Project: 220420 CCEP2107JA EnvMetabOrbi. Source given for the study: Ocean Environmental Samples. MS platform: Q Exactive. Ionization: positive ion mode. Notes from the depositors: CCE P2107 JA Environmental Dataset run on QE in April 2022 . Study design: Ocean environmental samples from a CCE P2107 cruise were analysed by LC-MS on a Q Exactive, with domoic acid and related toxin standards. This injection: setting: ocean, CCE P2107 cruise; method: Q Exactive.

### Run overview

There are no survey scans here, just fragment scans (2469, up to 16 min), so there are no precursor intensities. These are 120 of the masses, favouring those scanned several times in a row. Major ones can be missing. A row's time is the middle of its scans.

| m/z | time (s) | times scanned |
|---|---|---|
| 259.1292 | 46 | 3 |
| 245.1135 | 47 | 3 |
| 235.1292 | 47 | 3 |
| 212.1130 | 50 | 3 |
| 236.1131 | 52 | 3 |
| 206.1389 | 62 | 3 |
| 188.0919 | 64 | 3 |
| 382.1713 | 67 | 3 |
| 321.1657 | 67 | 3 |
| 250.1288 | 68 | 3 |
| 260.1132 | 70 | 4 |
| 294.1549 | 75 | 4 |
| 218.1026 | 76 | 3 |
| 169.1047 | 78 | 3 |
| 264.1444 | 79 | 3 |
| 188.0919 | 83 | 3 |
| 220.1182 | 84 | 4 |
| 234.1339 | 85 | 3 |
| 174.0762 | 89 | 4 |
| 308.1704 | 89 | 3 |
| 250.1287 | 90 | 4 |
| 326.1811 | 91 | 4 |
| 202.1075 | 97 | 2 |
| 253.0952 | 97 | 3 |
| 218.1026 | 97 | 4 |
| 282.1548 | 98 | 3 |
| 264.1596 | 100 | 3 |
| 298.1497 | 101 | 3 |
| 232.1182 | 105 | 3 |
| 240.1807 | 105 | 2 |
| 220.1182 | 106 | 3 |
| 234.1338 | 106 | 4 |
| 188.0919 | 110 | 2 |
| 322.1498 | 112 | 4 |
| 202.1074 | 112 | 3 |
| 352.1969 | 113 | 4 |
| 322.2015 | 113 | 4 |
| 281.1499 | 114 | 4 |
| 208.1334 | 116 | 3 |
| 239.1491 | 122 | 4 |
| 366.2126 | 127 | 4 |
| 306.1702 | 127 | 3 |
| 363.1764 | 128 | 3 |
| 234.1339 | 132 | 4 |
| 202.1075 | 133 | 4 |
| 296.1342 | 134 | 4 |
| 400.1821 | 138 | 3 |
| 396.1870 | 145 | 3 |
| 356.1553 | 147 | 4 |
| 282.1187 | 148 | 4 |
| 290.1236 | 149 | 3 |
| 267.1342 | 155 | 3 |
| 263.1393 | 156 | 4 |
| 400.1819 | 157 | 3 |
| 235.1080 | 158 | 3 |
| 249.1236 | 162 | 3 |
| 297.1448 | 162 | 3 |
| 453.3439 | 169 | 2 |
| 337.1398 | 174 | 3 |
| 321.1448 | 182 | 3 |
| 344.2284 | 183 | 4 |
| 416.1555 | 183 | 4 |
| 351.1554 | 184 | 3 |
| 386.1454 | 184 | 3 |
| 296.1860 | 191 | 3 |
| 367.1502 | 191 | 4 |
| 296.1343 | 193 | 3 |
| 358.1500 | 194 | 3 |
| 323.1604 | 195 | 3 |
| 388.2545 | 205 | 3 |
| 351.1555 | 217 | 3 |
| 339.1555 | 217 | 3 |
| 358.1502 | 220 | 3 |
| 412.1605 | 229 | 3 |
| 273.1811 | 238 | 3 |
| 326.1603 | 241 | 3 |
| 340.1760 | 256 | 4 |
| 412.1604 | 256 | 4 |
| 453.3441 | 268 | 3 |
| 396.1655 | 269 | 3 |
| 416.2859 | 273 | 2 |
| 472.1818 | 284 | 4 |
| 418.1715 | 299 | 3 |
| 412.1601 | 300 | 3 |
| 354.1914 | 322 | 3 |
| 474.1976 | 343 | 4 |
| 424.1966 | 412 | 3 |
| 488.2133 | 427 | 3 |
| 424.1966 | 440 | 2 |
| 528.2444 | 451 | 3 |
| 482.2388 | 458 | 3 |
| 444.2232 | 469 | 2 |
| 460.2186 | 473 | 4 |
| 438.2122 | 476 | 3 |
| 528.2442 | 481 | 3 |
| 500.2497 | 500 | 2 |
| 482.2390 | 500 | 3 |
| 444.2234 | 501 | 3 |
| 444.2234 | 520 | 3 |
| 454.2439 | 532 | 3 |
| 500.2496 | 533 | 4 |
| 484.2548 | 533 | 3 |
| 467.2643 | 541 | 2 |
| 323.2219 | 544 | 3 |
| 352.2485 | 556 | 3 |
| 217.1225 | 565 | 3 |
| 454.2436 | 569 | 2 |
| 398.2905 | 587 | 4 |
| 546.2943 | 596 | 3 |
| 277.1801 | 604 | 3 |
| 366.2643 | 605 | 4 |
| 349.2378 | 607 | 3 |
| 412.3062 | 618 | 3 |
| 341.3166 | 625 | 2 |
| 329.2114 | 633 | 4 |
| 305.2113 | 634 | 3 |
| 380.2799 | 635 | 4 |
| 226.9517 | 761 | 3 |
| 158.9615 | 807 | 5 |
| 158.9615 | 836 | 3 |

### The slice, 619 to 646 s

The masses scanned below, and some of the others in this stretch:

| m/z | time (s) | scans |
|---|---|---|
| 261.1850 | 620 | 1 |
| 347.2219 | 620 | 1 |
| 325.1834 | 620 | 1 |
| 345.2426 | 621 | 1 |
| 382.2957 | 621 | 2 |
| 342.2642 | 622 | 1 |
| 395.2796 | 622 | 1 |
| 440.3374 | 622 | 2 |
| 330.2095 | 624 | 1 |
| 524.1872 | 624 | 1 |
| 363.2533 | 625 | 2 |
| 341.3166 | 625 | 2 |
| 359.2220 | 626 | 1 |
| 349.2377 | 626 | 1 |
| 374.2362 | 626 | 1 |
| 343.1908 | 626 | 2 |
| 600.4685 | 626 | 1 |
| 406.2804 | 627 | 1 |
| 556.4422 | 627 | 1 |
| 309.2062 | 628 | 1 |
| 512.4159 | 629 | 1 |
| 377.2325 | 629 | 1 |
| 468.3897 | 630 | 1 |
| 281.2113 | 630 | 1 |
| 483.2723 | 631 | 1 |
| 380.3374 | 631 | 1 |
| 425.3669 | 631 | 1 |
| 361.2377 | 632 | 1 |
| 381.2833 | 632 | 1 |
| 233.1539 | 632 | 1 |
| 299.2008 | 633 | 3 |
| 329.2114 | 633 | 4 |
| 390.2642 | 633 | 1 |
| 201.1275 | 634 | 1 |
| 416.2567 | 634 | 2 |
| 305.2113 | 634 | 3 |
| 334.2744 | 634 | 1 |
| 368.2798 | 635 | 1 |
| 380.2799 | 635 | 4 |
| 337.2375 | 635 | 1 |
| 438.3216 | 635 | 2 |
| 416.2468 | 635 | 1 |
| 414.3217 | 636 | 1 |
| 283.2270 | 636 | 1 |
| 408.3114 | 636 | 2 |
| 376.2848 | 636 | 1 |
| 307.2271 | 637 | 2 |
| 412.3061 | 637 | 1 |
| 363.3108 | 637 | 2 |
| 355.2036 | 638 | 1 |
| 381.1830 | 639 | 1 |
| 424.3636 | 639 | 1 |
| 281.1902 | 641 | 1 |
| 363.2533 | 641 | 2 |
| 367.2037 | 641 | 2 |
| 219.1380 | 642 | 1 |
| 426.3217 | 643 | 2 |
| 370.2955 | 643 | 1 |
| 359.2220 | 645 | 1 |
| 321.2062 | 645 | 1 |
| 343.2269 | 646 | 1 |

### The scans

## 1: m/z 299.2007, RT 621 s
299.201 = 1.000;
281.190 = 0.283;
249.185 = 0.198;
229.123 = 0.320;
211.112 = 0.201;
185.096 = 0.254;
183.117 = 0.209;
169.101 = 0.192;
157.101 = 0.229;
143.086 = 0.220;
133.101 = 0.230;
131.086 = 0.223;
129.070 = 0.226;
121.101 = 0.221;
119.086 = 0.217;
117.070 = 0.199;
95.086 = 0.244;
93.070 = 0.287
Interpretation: The ion is C20H27O2+. Estimated probability 1.00.
Peak formulas, by exact mass:
  m/z 93.070 C7H9+
  m/z 95.086 C7H11+
  m/z 117.070 C9H9+
  m/z 119.086 C9H11+
  m/z 121.101 C9H13+
  m/z 129.070 C10H9+
  m/z 131.086 C10H11+
  m/z 133.101 C10H13+
  m/z 143.086 C11H11+
  m/z 157.101 C12H13+
  m/z 169.101 C13H13+
  m/z 183.117 C14H15+
  m/z 185.096 C13H13O+
  m/z 211.112 C15H15O+
  m/z 229.123 C15H17O2+
  m/z 249.185 C16H25O2+
  m/z 281.190 C20H25O+
  m/z 299.201 C20H27O2+ (precursor)

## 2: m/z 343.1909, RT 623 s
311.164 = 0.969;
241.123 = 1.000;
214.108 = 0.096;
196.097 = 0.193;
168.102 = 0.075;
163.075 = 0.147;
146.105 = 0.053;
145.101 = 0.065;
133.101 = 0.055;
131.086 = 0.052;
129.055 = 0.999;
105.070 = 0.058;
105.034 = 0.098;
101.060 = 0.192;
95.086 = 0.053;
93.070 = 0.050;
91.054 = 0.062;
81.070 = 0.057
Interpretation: Ion C21H27O4+, likely [M+H]+ of C21H26O4; structure open. Estimated probability 0.88.
Peak formulas, by exact mass:
  m/z 81.070 C6H9+
  m/z 91.054 C7H7+
  m/z 93.070 C7H9+
  m/z 95.086 C7H11+
  m/z 101.060 C5H9O2+
  m/z 105.034 C7H5O+
  m/z 105.070 C8H9+
  m/z 129.055 C6H9O3+
  m/z 131.086 C10H11+
  m/z 133.101 C10H13+
  m/z 145.101 C11H13+
  m/z 163.075 C10H11O2+
  m/z 241.123 C16H17O2+
  m/z 311.164 C20H23O3+

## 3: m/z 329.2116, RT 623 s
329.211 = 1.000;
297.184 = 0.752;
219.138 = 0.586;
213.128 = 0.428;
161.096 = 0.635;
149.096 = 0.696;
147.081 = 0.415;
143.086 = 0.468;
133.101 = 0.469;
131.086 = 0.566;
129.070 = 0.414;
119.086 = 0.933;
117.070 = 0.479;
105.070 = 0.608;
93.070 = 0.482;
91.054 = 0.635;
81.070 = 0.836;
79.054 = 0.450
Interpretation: The ion is C21H29O3+. Estimated probability 1.00.
Peak formulas, by exact mass:
  m/z 79.054 C6H7+
  m/z 81.070 C6H9+
  m/z 91.054 C7H7+
  m/z 93.070 C7H9+
  m/z 105.070 C8H9+
  m/z 117.070 C9H9+
  m/z 119.086 C9H11+
  m/z 129.070 C10H9+
  m/z 131.086 C10H11+
  m/z 133.101 C10H13+
  m/z 143.086 C11H11+
  m/z 147.081 C10H11O+
  m/z 149.096 C10H13O+
  m/z 161.096 C11H13O+
  m/z 213.128 C15H17O+
  m/z 219.138 C14H19O2+
  m/z 329.211 C21H29O3+ (precursor)

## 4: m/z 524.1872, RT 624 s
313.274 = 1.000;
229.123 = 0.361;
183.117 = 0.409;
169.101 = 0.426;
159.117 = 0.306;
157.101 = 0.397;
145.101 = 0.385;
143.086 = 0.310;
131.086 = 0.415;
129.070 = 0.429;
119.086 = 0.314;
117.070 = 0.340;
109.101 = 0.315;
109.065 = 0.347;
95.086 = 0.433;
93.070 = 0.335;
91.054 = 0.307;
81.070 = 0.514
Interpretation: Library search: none. No formula scored well. By mass alone: 169.101 C13H13+, 159.117 C12H15+, 157.101 C12H13+, 145.101 C11H13+, 143.086 C11H11+, 131.086 C10H11+, 129.070 C10H9+, 119.086 C9H11+, 117.070 C9H9+, 109.101 C8H13+, 109.065 C7H9O+, 95.086 C7H11+, 93.070 C7H9+, 91.054 C7H7+, 81.070 C6H9+.

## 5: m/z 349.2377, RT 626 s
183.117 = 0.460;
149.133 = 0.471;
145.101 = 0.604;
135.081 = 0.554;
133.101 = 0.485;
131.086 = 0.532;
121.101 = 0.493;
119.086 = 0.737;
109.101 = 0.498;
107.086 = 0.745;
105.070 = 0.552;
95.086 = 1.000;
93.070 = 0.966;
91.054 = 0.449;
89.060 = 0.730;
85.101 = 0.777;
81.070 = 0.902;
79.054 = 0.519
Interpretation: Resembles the [M+H]+ spectrum of 3-HYDROXY-4-(SUCCIN-2-YL)-CARYOLANE delta-LACTONE (CC12CCC3C(CC3(C)C)C3(C1)OC(=O)CC(C(=O)O)C3CC2, m/z 321.2060); the precursor differs by +C2H4. Likely C21H32O4, observed as [M+H]+. Treat the relationship as a lead only.
Peak formulas, by exact mass:
  m/z 79.054 C6H7+
  m/z 81.070 C6H9+
  m/z 85.101 C6H13+
  m/z 91.054 C7H7+
  m/z 93.070 C7H9+
  m/z 95.086 C7H11+
  m/z 105.070 C8H9+
  m/z 107.086 C8H11+
  m/z 109.101 C8H13+
  m/z 119.086 C9H11+
  m/z 121.101 C9H13+
  m/z 131.086 C10H11+
  m/z 133.101 C10H13+
  m/z 135.081 C9H11O+
  m/z 145.101 C11H13+
  m/z 149.133 C11H17+
  m/z 183.117 C14H15+

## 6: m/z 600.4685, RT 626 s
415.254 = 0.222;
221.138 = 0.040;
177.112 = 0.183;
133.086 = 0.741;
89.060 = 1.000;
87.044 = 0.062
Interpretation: Likely Polidocanol, CCCCCCCCCCCCOCCOCCOCCOCCOCCOCCOCCOCCOCCO or a close isomer (C30H62O10, [M+NH4]+). Estimated probability 0.86. Likely class: Organooxygen compounds.
Peak formulas, by exact mass:
  m/z 87.044 C4H7O2+
  m/z 89.060 C4H9O2+
  m/z 133.086 C6H13O3+
  m/z 177.112 C8H17O4+
  m/z 415.254 C18H39O10+

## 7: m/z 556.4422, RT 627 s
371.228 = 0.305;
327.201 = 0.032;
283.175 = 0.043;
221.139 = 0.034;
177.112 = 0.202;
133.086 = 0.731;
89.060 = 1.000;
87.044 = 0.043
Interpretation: Likely Octaethylene glycol monododecyl ether, CCCCCCCCCCCCOCCOCCOCCOCCOCCOCCOCCOCCO or a close isomer (C28H58O9, [M+NH4]+). Estimated probability 0.75.
Peak formulas, by exact mass:
  m/z 87.044 C4H7O2+
  m/z 89.060 C4H9O2+
  m/z 133.086 C6H13O3+
  m/z 177.112 C8H17O4+
  m/z 283.175 C12H27O7+
  m/z 371.228 C16H35O9+

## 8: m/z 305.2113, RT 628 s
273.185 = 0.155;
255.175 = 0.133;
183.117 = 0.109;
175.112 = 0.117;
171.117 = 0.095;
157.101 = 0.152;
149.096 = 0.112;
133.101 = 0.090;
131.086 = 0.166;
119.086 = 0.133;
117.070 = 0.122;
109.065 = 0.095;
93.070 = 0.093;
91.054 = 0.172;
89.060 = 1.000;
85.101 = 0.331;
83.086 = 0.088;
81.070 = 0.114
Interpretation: Ion C19H29O3+, likely [M+H]+ of C19H28O3; structure open. Estimated probability 0.72.
Peak formulas, by exact mass:
  m/z 81.070 C6H9+
  m/z 83.086 C6H11+
  m/z 85.101 C6H13+
  m/z 91.054 C7H7+
  m/z 93.070 C7H9+
  m/z 109.065 C7H9O+
  m/z 117.070 C9H9+
  m/z 119.086 C9H11+
  m/z 131.086 C10H11+
  m/z 133.101 C10H13+
  m/z 149.096 C10H13O+
  m/z 157.101 C12H13+
  m/z 171.117 C13H15+
  m/z 175.112 C12H15O+
  m/z 255.175 C18H23O+
  m/z 273.185 C18H25O2+

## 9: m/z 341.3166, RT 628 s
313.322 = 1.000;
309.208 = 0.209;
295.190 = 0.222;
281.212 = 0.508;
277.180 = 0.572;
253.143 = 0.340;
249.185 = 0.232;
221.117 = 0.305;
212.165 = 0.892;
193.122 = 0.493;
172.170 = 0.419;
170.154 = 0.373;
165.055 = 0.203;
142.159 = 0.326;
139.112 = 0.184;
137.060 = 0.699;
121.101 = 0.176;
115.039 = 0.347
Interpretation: Ion C20H41N2O2+, likely [M+H]+ of C20H40N2O2; structure open. Estimated probability 0.79.
Peak formulas, by exact mass:
  m/z 121.101 C9H13+
  m/z 137.060 C8H9O2+
  m/z 139.112 C9H15O+
  m/z 142.159 C9H20N+
  m/z 170.154 C10H20NO+
  m/z 172.170 C10H22NO+
  m/z 212.165 C12H22NO2+
  m/z 313.322 C19H41N2O+

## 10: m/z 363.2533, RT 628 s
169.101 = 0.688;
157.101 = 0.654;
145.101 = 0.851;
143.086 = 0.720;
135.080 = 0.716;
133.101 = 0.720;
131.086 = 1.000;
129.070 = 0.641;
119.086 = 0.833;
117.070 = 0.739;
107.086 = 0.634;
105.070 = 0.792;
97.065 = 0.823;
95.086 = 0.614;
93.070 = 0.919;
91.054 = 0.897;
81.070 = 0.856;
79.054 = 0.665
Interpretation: The ion is C22H35O4+. Estimated probability 1.00.
Peak formulas, by exact mass:
  m/z 79.054 C6H7+
  m/z 81.070 C6H9+
  m/z 91.054 C7H7+
  m/z 93.070 C7H9+
  m/z 95.086 C7H11+
  m/z 97.065 C6H9O+
  m/z 105.070 C8H9+
  m/z 107.086 C8H11+
  m/z 117.070 C9H9+
  m/z 119.086 C9H11+
  m/z 129.070 C10H9+
  m/z 131.086 C10H11+
  m/z 133.101 C10H13+
  m/z 135.080 C9H11O+
  m/z 143.086 C11H11+
  m/z 145.101 C11H13+
  m/z 157.101 C12H13+
  m/z 169.101 C13H13+

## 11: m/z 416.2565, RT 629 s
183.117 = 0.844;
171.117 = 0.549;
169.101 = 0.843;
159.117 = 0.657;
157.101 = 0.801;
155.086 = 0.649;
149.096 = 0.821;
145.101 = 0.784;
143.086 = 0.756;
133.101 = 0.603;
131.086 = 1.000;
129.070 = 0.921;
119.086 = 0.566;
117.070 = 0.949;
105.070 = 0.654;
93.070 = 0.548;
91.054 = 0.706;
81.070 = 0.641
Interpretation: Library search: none. Formula candidates: C21H39NO5P+ 0.29. By mass alone: 171.117 C13H15+, 169.101 C13H13+, 159.117 C12H15+, 157.101 C12H13+, 155.086 C12H11+, 149.096 C10H13O+, 145.101 C11H13+, 143.086 C11H11+, 133.101 C10H13+, 131.086 C10H11+, 129.070 C10H9+, 119.086 C9H11+, 117.070 C9H9+, 105.070 C8H9+, 93.070 C7H9+, 91.054 C7H7+, 81.070 C6H9+.

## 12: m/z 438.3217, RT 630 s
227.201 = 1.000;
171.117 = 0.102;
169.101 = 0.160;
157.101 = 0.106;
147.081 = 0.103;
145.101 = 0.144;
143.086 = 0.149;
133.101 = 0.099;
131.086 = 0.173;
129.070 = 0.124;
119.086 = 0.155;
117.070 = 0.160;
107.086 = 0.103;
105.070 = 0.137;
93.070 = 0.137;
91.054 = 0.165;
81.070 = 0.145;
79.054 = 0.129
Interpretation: The ion is C25H44NO5+. Estimated probability 0.99.
Peak formulas, by exact mass:
  m/z 79.054 C6H7+
  m/z 81.070 C6H9+
  m/z 91.054 C7H7+
  m/z 93.070 C7H9+
  m/z 105.070 C8H9+
  m/z 107.086 C8H11+
  m/z 117.070 C9H9+
  m/z 119.086 C9H11+
  m/z 129.070 C10H9+
  m/z 131.086 C10H11+
  m/z 133.101 C10H13+
  m/z 143.086 C11H11+
  m/z 145.101 C11H13+
  m/z 147.081 C10H11O+
  m/z 157.101 C12H13+
  m/z 169.101 C13H13+
  m/z 171.117 C13H15+
  m/z 227.201 C14H27O2+

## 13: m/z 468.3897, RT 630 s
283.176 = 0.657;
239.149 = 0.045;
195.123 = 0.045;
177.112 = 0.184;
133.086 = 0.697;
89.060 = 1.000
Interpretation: Ion C24H54NO7+, likely [M+NH4]+ of C24H50O7; structure open. Estimated probability 0.84. Likely class: Organooxygen compounds.
Peak formulas, by exact mass:
  m/z 195.123 C8H19O5+
  m/z 239.149 C10H23O6+
  m/z 283.176 C12H27O7+
Chance of each structure for C24H50O7 [M+NH4]+:
  Hexaethylene glycol monododecyl ether, CCCCCCCCCCCCOCCOCCOCCOCCOCCOCCO: 35%
  CCCCCCCCCCC(C)OCCOCCOCCOCCOCCOCCO (in silico): 5%
  something else: 60%

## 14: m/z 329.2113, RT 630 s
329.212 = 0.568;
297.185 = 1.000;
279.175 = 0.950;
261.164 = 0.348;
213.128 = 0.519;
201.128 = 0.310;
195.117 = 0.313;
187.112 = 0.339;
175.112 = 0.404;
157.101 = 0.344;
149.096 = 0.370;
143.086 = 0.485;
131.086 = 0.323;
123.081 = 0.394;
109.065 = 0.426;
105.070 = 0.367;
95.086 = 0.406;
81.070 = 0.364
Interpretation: The ion is C21H29O3+. Estimated probability 1.00.
Peak formulas, by exact mass:
  m/z 81.070 C6H9+
  m/z 95.086 C7H11+
  m/z 105.070 C8H9+
  m/z 109.065 C7H9O+
  m/z 123.081 C8H11O+
  m/z 131.086 C10H11+
  m/z 143.086 C11H11+
  m/z 149.096 C10H13O+
  m/z 157.101 C12H13+
  m/z 175.112 C12H15O+
  m/z 187.112 C13H15O+
  m/z 195.117 C15H15+
  m/z 201.128 C14H17O+
  m/z 213.128 C15H17O+
  m/z 261.164 C20H21+
  m/z 279.175 C20H23O+
  m/z 297.185 C20H25O2+
  m/z 329.212 C21H29O3+ (precursor)

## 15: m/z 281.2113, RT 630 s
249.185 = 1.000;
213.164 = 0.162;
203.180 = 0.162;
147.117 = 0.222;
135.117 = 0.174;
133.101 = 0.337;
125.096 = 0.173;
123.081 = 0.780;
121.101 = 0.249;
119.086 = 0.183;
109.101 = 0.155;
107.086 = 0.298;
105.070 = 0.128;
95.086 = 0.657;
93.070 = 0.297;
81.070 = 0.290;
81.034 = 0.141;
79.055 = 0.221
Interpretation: Tentatively the lipid FA 16:3;O methyl ester (C17H28O3, [M+H]+). Estimated probability 0.70.
Peak formulas, by exact mass:
  m/z 79.055 C6H7+
  m/z 81.034 C5H5O+
  m/z 81.070 C6H9+
  m/z 93.070 C7H9+
  m/z 95.086 C7H11+
  m/z 105.070 C8H9+
  m/z 107.086 C8H11+
  m/z 109.101 C8H13+
  m/z 119.086 C9H11+
  m/z 121.101 C9H13+
  m/z 123.081 C8H11O+
  m/z 125.096 C8H13O+
  m/z 133.101 C10H13+
  m/z 135.117 C10H15+
  m/z 147.117 C11H15+
  m/z 203.180 C15H23+
  m/z 213.164 C16H21+
  m/z 249.185 C16H25O2+

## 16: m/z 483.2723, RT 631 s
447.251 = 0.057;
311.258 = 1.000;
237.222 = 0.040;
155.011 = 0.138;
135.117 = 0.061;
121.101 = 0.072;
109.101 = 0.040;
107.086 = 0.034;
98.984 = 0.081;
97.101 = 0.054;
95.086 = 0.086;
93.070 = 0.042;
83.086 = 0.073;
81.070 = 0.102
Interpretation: Ion C22H44O9P+, likely [M+H]+ of C22H43O9P; structure open. Estimated probability 0.99.
Peak formulas, by exact mass:
  m/z 81.070 C6H9+
  m/z 83.086 C6H11+
  m/z 93.070 C7H9+
  m/z 95.086 C7H11+
  m/z 97.101 C7H13+
  m/z 98.984 H4O4P+
  m/z 109.101 C8H13+
  m/z 121.101 C9H13+
  m/z 135.117 C10H15+
  m/z 155.011 C3H8O5P+
  m/z 237.222 C16H29O+
  m/z 311.258 C19H35O3+
  m/z 447.251 C22H40O7P+

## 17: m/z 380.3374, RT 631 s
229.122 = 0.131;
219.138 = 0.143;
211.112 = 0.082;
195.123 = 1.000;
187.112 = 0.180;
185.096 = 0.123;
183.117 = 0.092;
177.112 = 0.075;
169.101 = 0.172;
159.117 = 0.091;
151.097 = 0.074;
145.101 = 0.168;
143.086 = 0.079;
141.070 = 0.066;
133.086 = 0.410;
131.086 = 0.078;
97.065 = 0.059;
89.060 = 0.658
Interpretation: Likely 3,6,9,12-Tetraoxatetracosan-1-ol, CCCCCCCCCCCCOCCOCCOCCOCCO or a close isomer (C20H42O5, [M+NH4]+). Estimated probability 0.75. Likely class: Organooxygen compounds.
Peak formulas, by exact mass:
  m/z 97.065 C6H9O+
  m/z 131.086 C10H11+
  m/z 145.101 C11H13+
  m/z 151.097 C6H15O4+
  m/z 159.117 C12H15+
  m/z 195.123 C8H19O5+

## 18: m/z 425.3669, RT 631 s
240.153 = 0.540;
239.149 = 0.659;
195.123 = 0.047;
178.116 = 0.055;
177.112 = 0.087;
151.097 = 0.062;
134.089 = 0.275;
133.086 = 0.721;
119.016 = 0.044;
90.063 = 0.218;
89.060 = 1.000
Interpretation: Likely Laureth-5, CCCCCCCCCCCCOCCOCCOCCOCCOCCO or a close isomer (C22H46O6, [M+NH4]+). The selected precursor is its M+1 isotope peak. Estimated probability 0.73.

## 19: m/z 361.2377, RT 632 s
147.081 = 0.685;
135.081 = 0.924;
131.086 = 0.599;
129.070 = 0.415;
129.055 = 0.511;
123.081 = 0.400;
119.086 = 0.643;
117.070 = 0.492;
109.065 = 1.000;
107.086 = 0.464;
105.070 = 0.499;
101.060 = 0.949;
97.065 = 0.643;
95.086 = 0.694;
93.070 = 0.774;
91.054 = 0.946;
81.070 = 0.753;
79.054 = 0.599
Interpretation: The ion is C22H33O4+. Estimated probability 1.00.
Peak formulas, by exact mass:
  m/z 79.054 C6H7+
  m/z 81.070 C6H9+
  m/z 91.054 C7H7+
  m/z 93.070 C7H9+
  m/z 95.086 C7H11+
  m/z 97.065 C6H9O+
  m/z 101.060 C5H9O2+
  m/z 105.070 C8H9+
  m/z 107.086 C8H11+
  m/z 109.065 C7H9O+
  m/z 117.070 C9H9+
  m/z 119.086 C9H11+
  m/z 123.081 C8H11O+
  m/z 129.055 C6H9O3+
  m/z 129.070 C10H9+
  m/z 131.086 C10H11+
  m/z 135.081 C9H11O+
  m/z 147.081 C10H11O+

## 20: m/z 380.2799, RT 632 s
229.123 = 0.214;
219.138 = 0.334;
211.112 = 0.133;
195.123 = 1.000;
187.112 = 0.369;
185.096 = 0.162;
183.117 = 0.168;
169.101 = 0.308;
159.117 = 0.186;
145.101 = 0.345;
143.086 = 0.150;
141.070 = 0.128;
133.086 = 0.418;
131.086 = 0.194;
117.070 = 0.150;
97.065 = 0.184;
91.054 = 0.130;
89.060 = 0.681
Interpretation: Ion C22H38NO4+, likely [M+NH4]+ of C22H34O4; structure open. Estimated probability 0.87.
Peak formulas, by exact mass:
  m/z 91.054 C7H7+
  m/z 97.065 C6H9O+
  m/z 117.070 C9H9+
  m/z 131.086 C10H11+
  m/z 141.070 C11H9+
  m/z 143.086 C11H11+
  m/z 145.101 C11H13+
  m/z 159.117 C12H15+
  m/z 169.101 C13H13+
  m/z 183.117 C14H15+
  m/z 185.096 C13H13O+
  m/z 187.112 C13H15O+
  m/z 219.138 C14H19O2+

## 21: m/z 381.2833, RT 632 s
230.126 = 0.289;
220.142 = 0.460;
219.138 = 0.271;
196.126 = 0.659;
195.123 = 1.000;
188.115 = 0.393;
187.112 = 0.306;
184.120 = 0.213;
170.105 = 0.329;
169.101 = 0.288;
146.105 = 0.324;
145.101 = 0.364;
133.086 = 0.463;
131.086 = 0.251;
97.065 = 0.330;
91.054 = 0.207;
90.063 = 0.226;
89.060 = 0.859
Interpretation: Ion C22H38NO4+, likely [M+NH4]+ of C22H34O4; structure open. The selected precursor is its M+1 isotope peak. Estimated probability 0.82.

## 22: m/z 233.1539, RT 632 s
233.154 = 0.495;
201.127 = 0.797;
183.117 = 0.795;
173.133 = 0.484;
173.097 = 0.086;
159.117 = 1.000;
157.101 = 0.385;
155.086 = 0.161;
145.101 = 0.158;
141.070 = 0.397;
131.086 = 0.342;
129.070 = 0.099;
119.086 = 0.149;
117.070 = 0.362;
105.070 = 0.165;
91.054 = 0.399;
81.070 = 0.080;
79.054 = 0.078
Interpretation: The ion is C15H21O2+. May be an in-source fragment. Estimated probability 1.00.
Peak formulas, by exact mass:
  m/z 79.054 C6H7+
  m/z 81.070 C6H9+
  m/z 91.054 C7H7+
  m/z 105.070 C8H9+
  m/z 117.070 C9H9+
  m/z 119.086 C9H11+
  m/z 129.070 C10H9+
  m/z 131.086 C10H11+
  m/z 145.101 C11H13+
  m/z 155.086 C12H11+
  m/z 157.101 C12H13+
  m/z 159.117 C12H15+
  m/z 173.097 C12H13O+
  m/z 173.133 C13H17+
  m/z 183.117 C14H15+
  m/z 201.127 C14H17O+
  m/z 233.154 C15H21O2+ (precursor)

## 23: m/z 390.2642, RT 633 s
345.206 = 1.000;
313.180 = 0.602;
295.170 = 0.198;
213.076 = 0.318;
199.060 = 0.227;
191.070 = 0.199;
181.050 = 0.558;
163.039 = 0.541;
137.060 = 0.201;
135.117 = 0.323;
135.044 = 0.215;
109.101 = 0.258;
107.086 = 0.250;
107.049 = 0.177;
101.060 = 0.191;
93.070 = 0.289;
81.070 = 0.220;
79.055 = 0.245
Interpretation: Ion formula probably C23H36NO4+. Estimated probability 0.52.
Peak formulas, by exact mass:
  m/z 79.055 C6H7+
  m/z 81.070 C6H9+
  m/z 93.070 C7H9+
  m/z 101.060 C5H9O2+
  m/z 107.049 C7H7O+
  m/z 107.086 C8H11+
  m/z 109.101 C8H13+
  m/z 135.044 C8H7O2+
  m/z 135.117 C10H15+
  m/z 137.060 C8H9O2+
  m/z 163.039 C9H7O3+
  m/z 181.050 C9H9O4+
  m/z 191.070 C11H11O3+
  m/z 295.170 C20H23O2+
  m/z 313.180 C20H25O3+
  m/z 345.206 C21H29O4+

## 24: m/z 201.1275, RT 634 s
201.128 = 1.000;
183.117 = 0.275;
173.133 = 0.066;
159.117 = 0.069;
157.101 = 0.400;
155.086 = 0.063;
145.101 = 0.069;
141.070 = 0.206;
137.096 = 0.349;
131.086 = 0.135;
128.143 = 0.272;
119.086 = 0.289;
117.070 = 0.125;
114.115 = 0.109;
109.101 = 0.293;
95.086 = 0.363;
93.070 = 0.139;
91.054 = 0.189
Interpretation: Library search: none. No formula scored well. Losses from the precursor: H2O to 183.117, CO to 173.133, C2H2O to 159.117, C2H6O to 155.086. By mass alone: 173.133 C13H17+, 159.117 C12H15+, 157.101 C12H13+, 155.086 C12H11+, 145.101 C11H13+, 141.070 C11H9+, 131.086 C10H11+, 128.143 C8H18N+, 119.086 C9H11+, 117.070 C9H9+, 109.101 C8H13+, 95.086 C7H11+, 93.070 C7H9+, 91.054 C7H7+.

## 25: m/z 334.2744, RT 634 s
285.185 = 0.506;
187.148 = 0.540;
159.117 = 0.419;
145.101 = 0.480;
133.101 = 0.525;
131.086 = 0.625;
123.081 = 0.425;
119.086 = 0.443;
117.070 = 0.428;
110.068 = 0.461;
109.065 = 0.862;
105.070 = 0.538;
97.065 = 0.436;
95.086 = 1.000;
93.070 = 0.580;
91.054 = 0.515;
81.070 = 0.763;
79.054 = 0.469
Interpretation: Ion C21H36NO2+, likely [M+NH4]+ of C21H32O2; structure open. Estimated probability 0.82.
Peak formulas, by exact mass:
  m/z 79.054 C6H7+
  m/z 81.070 C6H9+
  m/z 91.054 C7H7+
  m/z 93.070 C7H9+
  m/z 95.086 C7H11+
  m/z 97.065 C6H9O+
  m/z 105.070 C8H9+
  m/z 109.065 C7H9O+
  m/z 117.070 C9H9+
  m/z 119.086 C9H11+
  m/z 123.081 C8H11O+
  m/z 131.086 C10H11+
  m/z 133.101 C10H13+
  m/z 145.101 C11H13+
  m/z 159.117 C12H15+
  m/z 187.148 C14H19+

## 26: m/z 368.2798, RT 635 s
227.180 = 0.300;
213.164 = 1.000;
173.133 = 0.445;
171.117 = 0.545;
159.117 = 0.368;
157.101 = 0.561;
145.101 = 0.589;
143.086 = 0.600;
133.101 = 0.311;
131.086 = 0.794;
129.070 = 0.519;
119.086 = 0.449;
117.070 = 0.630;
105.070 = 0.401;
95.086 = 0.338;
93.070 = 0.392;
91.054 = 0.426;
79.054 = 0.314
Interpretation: Ion C21H38NO4+, likely [M+NH4]+ of C21H34O4; structure open. Estimated probability 0.96.
Peak formulas, by exact mass:
  m/z 79.054 C6H7+
  m/z 91.054 C7H7+
  m/z 93.070 C7H9+
  m/z 95.086 C7H11+
  m/z 105.070 C8H9+
  m/z 117.070 C9H9+
  m/z 119.086 C9H11+
  m/z 129.070 C10H9+
  m/z 131.086 C10H11+
  m/z 133.101 C10H13+
  m/z 143.086 C11H11+
  m/z 145.101 C11H13+
  m/z 157.101 C12H13+
  m/z 159.117 C12H15+
  m/z 171.117 C13H15+
  m/z 173.133 C13H17+

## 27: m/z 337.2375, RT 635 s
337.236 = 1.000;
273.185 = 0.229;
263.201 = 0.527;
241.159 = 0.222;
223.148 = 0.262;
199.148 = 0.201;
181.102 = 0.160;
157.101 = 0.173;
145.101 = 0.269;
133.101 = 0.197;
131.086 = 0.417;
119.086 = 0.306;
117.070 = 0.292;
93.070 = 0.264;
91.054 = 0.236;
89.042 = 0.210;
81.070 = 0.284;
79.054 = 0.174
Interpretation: The ion is C20H33O4+. Estimated probability 1.00.
Peak formulas, by exact mass:
  m/z 79.054 C6H7+
  m/z 81.070 C6H9+
  m/z 91.054 C7H7+
  m/z 93.070 C7H9+
  m/z 117.070 C9H9+
  m/z 119.086 C9H11+
  m/z 131.086 C10H11+
  m/z 133.101 C10H13+
  m/z 145.101 C11H13+
  m/z 157.101 C12H13+
  m/z 181.102 C14H13+
  m/z 223.148 C17H19+
  m/z 241.159 C17H21O+
  m/z 263.201 C17H27O2+
  m/z 273.185 C18H25O2+
  m/z 337.236 C20H33O4+ (precursor)

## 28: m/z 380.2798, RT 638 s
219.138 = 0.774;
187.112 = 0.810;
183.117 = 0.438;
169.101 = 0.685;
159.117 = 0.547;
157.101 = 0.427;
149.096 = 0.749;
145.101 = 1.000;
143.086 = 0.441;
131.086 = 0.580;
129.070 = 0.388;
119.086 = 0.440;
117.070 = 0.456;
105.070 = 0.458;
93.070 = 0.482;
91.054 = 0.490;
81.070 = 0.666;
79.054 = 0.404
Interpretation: Ion C22H38NO4+, likely [M+NH4]+ of C22H34O4; structure open. Estimated probability 0.97.
Peak formulas, by exact mass:
  m/z 79.054 C6H7+
  m/z 81.070 C6H9+
  m/z 91.054 C7H7+
  m/z 93.070 C7H9+
  m/z 105.070 C8H9+
  m/z 117.070 C9H9+
  m/z 119.086 C9H11+
  m/z 129.070 C10H9+
  m/z 131.086 C10H11+
  m/z 143.086 C11H11+
  m/z 145.101 C11H13+
  m/z 149.096 C10H13O+
  m/z 157.101 C12H13+
  m/z 159.117 C12H15+
  m/z 169.101 C13H13+
  m/z 183.117 C14H15+
  m/z 187.112 C13H15O+
  m/z 219.138 C14H19O2+

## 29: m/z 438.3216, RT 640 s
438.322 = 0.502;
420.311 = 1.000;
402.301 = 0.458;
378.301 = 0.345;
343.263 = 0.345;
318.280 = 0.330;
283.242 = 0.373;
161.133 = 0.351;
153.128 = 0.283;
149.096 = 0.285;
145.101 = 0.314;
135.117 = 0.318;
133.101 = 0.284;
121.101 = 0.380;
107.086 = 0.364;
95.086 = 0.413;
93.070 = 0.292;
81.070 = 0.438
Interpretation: The ion is C25H44NO5+. Estimated probability 0.99.
Peak formulas, by exact mass:
  m/z 81.070 C6H9+
  m/z 93.070 C7H9+
  m/z 95.086 C7H11+
  m/z 107.086 C8H11+
  m/z 121.101 C9H13+
  m/z 133.101 C10H13+
  m/z 135.117 C10H15+
  m/z 145.101 C11H13+
  m/z 149.096 C10H13O+
  m/z 153.128 C10H17O+
  m/z 161.133 C12H17+
  m/z 318.280 C21H36NO+
  m/z 343.263 C23H35O2+
  m/z 378.301 C23H40NO3+
  m/z 402.301 C25H40NO3+
  m/z 420.311 C25H42NO4+
  m/z 438.322 C25H44NO5+ (precursor)

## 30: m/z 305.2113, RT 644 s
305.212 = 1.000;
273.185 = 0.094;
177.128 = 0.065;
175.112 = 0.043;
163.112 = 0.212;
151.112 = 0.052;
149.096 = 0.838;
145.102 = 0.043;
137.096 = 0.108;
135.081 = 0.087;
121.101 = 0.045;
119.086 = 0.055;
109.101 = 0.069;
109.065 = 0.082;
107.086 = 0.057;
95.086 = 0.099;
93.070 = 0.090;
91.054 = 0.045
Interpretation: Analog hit: FA 18:3;O | [M+H-H2O]+ | delta +27.9949 | +CO. That gives C19H29O3+. The formula is firmer than the structure.
Peak formulas, by exact mass:
  m/z 91.054 C7H7+
  m/z 93.070 C7H9+
  m/z 95.086 C7H11+
  m/z 107.086 C8H11+
  m/z 109.065 C7H9O+
  m/z 109.101 C8H13+
  m/z 119.086 C9H11+
  m/z 121.101 C9H13+
  m/z 135.081 C9H11O+
  m/z 137.096 C9H13O+
  m/z 145.102 C11H13+
  m/z 149.096 C10H13O+
  m/z 151.112 C10H15O+
  m/z 163.112 C11H15O+
  m/z 175.112 C12H15O+
  m/z 177.128 C12H17O+
  m/z 305.212 C19H29O3+ (precursor)

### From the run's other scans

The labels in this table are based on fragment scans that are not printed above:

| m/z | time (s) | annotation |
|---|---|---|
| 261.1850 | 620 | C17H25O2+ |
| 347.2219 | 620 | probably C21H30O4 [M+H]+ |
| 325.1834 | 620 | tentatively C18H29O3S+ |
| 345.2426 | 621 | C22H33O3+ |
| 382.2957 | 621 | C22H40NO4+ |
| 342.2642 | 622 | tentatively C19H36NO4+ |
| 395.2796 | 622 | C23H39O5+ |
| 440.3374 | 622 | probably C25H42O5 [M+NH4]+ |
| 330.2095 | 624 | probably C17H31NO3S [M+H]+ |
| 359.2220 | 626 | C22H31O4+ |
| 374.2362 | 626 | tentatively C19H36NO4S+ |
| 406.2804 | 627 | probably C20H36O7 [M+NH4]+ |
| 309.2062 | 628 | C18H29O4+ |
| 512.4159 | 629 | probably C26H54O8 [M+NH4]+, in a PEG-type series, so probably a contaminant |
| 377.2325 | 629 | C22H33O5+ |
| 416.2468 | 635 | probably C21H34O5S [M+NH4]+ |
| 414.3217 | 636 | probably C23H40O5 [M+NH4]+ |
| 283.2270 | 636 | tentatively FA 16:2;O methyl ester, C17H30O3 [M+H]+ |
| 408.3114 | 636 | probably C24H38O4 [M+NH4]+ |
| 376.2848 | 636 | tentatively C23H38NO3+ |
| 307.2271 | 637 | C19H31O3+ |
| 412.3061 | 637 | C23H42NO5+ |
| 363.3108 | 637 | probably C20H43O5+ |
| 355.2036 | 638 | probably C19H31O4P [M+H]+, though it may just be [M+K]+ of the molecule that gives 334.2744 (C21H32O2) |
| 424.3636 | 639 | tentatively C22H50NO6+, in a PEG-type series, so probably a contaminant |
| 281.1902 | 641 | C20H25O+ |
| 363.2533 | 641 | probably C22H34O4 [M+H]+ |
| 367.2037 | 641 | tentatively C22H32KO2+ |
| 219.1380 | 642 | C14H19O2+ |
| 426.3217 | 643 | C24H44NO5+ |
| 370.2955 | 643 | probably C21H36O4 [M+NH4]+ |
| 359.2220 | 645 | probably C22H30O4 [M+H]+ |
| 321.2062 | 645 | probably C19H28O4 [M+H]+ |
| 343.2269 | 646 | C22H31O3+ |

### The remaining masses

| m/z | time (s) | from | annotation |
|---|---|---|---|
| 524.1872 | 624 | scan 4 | unlabelled |
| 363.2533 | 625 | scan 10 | C22H35O4+ |
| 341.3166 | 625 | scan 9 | probably C20H40N2O2 [M+H]+ |
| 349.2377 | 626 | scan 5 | probably C21H32O4 [M+H]+ |
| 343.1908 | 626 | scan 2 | probably C21H26O4 [M+H]+ |
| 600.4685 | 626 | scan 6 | likely Polidocanol or an isomer, C30H62O10 [M+NH4]+, usually a lab contaminant |
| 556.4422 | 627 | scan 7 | likely Octaethylene glycol monododecyl ether or an isomer, C28H58O9 [M+NH4]+, usually a lab contaminant |
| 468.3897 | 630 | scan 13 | probably C24H50O7 [M+NH4]+, in a PEG-type series, so probably a contaminant |
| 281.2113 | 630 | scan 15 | tentatively FA 16:3;O methyl ester, C17H28O3 [M+H]+ |
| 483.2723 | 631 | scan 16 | probably C22H43O9P [M+H]+ |
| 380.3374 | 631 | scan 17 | likely 3,6,9,12-Tetraoxatetracosan-1-ol or an isomer, C20H42O5 [M+NH4]+, usually a lab contaminant |
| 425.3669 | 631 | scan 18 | perhaps an isotope peak of C22H50NO6+ |
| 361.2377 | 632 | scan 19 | C22H33O4+ |
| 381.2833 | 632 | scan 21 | perhaps an isotope peak of C22H38NO4+ |
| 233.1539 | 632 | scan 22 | C15H21O2+ |
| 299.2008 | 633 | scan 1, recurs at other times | C20H27O2+ (perhaps background, or a peak's tail) |
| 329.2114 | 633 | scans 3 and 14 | C21H29O3+ |
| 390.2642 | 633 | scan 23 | tentatively C23H36NO4+ |
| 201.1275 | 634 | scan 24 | unlabelled |
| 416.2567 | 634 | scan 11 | unlabelled |
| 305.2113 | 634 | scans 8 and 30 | probably C19H28O3 [M+H]+ |
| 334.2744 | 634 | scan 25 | probably C21H32O2 [M+NH4]+ |
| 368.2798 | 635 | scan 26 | probably C21H34O4 [M+NH4]+ |
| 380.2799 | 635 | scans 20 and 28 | probably C22H34O4 [M+NH4]+ |
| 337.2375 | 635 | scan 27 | C20H33O4+ |
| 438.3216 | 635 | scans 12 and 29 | C25H44NO5+ |
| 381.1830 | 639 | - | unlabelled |